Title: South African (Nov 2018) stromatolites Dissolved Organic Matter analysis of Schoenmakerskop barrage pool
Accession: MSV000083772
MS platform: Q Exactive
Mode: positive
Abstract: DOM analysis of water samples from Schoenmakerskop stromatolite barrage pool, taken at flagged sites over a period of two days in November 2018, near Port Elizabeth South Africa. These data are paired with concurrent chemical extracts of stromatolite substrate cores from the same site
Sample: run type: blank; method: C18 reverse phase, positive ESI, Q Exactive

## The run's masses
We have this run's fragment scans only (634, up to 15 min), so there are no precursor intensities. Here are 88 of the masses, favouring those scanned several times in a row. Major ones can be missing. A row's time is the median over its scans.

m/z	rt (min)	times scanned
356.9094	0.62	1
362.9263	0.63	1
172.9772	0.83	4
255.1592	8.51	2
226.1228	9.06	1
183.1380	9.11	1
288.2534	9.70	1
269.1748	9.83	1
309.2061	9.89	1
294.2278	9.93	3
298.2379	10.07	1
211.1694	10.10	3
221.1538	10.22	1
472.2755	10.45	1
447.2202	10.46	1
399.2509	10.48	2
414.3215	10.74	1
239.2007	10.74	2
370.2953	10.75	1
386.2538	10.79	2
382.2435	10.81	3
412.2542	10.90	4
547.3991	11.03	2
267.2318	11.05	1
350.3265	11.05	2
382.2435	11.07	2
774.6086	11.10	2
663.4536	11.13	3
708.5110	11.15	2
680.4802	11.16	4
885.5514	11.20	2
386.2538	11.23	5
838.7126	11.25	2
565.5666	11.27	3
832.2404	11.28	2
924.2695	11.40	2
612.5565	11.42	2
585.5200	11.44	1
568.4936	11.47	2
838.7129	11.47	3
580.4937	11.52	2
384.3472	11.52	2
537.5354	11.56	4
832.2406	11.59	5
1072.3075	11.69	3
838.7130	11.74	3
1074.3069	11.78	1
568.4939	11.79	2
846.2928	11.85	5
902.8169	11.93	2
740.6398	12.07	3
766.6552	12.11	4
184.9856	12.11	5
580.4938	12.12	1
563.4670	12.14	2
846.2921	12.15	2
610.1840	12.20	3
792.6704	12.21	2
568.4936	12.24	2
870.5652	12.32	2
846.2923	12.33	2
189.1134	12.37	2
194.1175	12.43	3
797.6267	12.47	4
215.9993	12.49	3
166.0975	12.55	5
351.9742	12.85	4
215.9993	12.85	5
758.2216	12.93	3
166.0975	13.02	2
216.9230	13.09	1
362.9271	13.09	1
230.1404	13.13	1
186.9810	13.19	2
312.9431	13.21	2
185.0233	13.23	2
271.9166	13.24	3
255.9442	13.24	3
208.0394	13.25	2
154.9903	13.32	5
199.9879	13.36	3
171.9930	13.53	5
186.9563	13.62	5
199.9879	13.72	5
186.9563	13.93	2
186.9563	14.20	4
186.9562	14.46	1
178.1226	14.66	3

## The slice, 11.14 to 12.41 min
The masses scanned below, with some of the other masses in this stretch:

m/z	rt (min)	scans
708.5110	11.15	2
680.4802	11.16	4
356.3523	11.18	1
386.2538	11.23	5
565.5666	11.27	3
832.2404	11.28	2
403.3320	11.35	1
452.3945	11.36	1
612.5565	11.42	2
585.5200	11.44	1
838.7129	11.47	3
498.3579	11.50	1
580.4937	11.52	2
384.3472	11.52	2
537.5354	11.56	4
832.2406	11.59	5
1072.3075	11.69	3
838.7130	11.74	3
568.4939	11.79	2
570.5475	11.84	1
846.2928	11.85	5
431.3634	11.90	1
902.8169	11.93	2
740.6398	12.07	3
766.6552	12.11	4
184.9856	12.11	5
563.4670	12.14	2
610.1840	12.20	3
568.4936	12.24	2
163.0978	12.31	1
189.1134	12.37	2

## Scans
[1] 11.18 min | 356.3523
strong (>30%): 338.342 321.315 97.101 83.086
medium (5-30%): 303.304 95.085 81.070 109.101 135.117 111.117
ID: The ion is C22H46NO2+. Likely class: Fatty Acyls.
Peak formulas, by exact mass:
m/z 338.342 C22H44NO+ (H2O lost)
m/z 321.315 C22H41O+ (H2O + NH3 lost)
m/z 303.304 C22H39+ (2 H2O + NH3 lost)
m/z 135.117 C10H15+
m/z 111.117 C8H15+
m/z 109.101 C8H13+
m/z 97.101 C7H13+
m/z 95.085 C7H11+
m/z 83.086 C6H11+
m/z 81.070 C6H9+

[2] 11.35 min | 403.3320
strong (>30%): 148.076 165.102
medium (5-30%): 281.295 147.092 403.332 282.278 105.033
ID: Ion C25H43N2O2+, likely [M+H]+ of C25H42N2O2; structure open. Likely class: Benzene and substituted derivatives.
Peak formulas, by exact mass:
m/z 403.332 C25H43N2O2+ precursor
m/z 282.278 C18H36NO+ (C7H7NO lost)
m/z 281.295 C18H37N2+ (C7H6O2 lost)
m/z 165.102 C9H13N2O+
m/z 148.076 C9H10NO+
m/z 147.092 C9H11N2+
m/z 105.033 C7H5O+

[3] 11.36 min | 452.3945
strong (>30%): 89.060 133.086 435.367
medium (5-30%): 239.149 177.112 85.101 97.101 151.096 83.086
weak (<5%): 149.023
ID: Ion C24H54NO6+, likely [M+NH4]+ of C24H50O6; structure open. Likely class: Organooxygen compounds.
Possible structures for C24H50O6 [M+NH4]+ (probability):
CCCCCCCCCCCCCCOCCOCCOCCOCCOCCO, p=0.54
not listed, p=0.46
Peak formulas, by exact mass:
m/z 435.367 C24H51O6+ (NH3 lost)
m/z 239.149 C10H23O6+
m/z 151.096 C6H15O4+
m/z 97.101 C7H13+
m/z 85.101 C6H13+
m/z 83.086 C6H11+

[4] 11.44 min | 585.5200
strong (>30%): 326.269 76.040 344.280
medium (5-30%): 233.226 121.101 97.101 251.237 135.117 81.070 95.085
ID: Ion C34H69N2O5+, likely [M+NH4]+ of C34H65NO5; structure open. Likely class: Carboxylic acids and derivatives.
Possible structures for C34H65NO5 [M+NH4]+ (probability):
CC(C)CCCCCCCCCCCC(=O)OC(CCCCCCCCCCCC(C)C)CC(=O)NCC(=O)O, p=0.45
CCCCCCCCCCCCCCC(CC(=O)NCC(=O)O)OC(=O)CCCCCCCCCCCC(C)C, p=0.07
NAGly 15:0/17:0, CCCCCCCCCCCCCCC(=O)OC(CCCCCCCC)CCCCCCCC(=O)NCC(=O)O, p=0.03
not listed, p=0.45
Peak formulas, by exact mass:
m/z 344.280 C19H38NO4+
m/z 326.269 C19H36NO3+
m/z 251.237 C17H31O+
m/z 233.226 C17H29+
m/z 135.117 C10H15+
m/z 121.101 C9H13+
m/z 97.101 C7H13+
m/z 95.085 C7H11+
m/z 81.070 C6H9+
m/z 76.040 C2H6NO2+

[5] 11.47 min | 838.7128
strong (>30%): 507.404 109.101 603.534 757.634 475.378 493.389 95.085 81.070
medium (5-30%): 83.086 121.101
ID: Ion C50H96NO8+, likely [M+NH4]+ of C50H92O8; structure open. Likely class: Glycerolipids.
Peak formulas, by exact mass:
m/z 757.634 C48H85O6+
m/z 603.534 C39H71O4+
m/z 507.404 C31H55O5+
m/z 493.389 C30H53O5+
m/z 121.101 C9H13+
m/z 109.101 C8H13+
m/z 95.085 C7H11+
m/z 83.086 C6H11+
m/z 81.070 C6H9+

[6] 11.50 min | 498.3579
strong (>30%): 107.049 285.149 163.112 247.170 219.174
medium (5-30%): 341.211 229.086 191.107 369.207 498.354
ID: The ion is C31H48NO4+.
Peak formulas, by exact mass:
m/z 498.354 C31H48NO4+ precursor
m/z 369.207 C23H29O4+ (C8H19N lost)
m/z 341.211 C22H29O3+ (C9H19NO lost)
m/z 285.149 C18H21O3+
m/z 247.170 C16H23O2+
m/z 229.086 C14H13O3+
m/z 219.174 C15H23O+
m/z 191.107 C12H15O2+
m/z 163.112 C11H15O+
m/z 107.049 C7H7O+

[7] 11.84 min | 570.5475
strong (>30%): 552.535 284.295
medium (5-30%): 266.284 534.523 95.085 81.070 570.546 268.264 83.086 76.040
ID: Ion C35H72NO4+, likely [M+H]+ of C35H71NO4; structure open. Likely class: Sphingolipids.
Peak formulas, by exact mass:
m/z 570.546 C35H72NO4+ precursor
m/z 552.535 C35H70NO3+ (H2O lost)
m/z 534.523 C35H68NO2+ (2 H2O lost)
m/z 284.295 C18H38NO+
m/z 268.264 C17H34NO+
m/z 266.284 C18H36N+
m/z 95.085 C7H11+
m/z 83.086 C6H11+
m/z 81.070 C6H9+
m/z 76.040 C2H6NO2+

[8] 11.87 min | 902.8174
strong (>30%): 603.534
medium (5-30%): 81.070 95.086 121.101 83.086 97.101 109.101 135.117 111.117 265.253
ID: [M+NH4]+ of TG 54:3, C57H104O6 (rule-based lipid annotation). Only the total of carbons and double bonds is known.
Peak formulas, by exact mass:
m/z 603.534 C39H71O4+
m/z 265.253 C18H33O+
m/z 135.117 C10H15+
m/z 121.101 C9H13+
m/z 111.117 C8H15+
m/z 109.101 C8H13+
m/z 97.101 C7H13+
m/z 95.086 C7H11+
m/z 83.086 C6H11+
m/z 81.070 C6H9+

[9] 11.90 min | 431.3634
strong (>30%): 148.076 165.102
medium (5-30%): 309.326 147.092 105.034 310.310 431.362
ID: Ion C27H47N2O2+, likely [M+H]+ of C27H46N2O2; structure open. Likely class: Benzene and substituted derivatives.
Peak formulas, by exact mass:
m/z 431.362 C27H47N2O2+ precursor
m/z 310.310 C20H40NO+ (C7H7NO lost)
m/z 309.326 C20H41N2+ (C7H6O2 lost)
m/z 165.102 C9H13N2O+
m/z 148.076 C9H10NO+
m/z 147.092 C9H11N2+
m/z 105.034 C7H5O+

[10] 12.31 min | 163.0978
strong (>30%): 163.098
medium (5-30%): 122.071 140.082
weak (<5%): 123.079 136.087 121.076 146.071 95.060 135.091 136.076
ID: The ion is C8H11N4+.
Peak formulas, by exact mass:
m/z 163.098 C8H11N4+ precursor
m/z 146.071 C8H8N3+ (NH3 lost)
m/z 136.087 C7H10N3+ (HCN lost)
m/z 123.079 C6H9N3+•
m/z 122.071 C6H8N3+ (C2H3N lost)
m/z 121.076 C7H9N2+ (CH2N2 lost)
m/z 95.060 C5H7N2+ (C3H4N2 lost)

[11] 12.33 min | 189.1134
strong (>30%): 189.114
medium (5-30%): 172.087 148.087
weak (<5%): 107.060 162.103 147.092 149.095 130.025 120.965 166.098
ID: The ion is C10H13N4+.
Peak formulas, by exact mass:
m/z 189.114 C10H13N4+ precursor
m/z 172.087 C10H10N3+ (NH3 lost)
m/z 162.103 C9H12N3+ (HCN lost)
m/z 148.087 C8H10N3+ (C2H3N lost)
m/z 147.092 C9H11N2+ (CH2N2 lost)
m/z 107.060 C6H7N2+ (C4H6N2 lost)

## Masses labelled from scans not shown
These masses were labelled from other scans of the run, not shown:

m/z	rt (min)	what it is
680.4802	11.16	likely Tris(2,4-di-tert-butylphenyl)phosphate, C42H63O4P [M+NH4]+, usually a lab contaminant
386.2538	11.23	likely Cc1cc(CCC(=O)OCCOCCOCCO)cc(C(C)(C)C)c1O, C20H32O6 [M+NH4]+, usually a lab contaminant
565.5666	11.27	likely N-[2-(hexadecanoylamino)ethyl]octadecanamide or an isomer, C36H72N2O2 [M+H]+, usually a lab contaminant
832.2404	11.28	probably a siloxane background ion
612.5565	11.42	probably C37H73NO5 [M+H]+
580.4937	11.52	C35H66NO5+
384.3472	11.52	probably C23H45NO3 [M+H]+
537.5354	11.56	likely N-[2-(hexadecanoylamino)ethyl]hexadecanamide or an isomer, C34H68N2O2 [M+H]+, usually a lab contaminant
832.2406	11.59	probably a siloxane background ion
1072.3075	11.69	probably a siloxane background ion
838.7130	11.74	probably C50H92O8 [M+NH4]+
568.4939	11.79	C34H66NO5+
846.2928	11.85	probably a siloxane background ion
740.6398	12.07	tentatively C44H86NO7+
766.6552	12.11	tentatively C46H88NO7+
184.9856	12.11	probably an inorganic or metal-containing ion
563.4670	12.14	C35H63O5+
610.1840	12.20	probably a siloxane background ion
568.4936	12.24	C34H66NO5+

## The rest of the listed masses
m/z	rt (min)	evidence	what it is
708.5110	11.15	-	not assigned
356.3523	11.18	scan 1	C22H46NO2+
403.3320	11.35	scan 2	probably C25H42N2O2 [M+H]+
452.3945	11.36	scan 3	probably C24H50O6 [M+NH4]+
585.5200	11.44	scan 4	probably C34H65NO5 [M+NH4]+
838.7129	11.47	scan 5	probably C50H92O8 [M+NH4]+
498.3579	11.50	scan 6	C31H48NO4+
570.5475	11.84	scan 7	probably C35H71NO4 [M+H]+
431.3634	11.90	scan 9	probably C27H46N2O2 [M+H]+
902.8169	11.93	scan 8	TG 54:3, C57H104O6 [M+NH4]+
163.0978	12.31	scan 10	C8H11N4+
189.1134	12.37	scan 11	C10H13N4+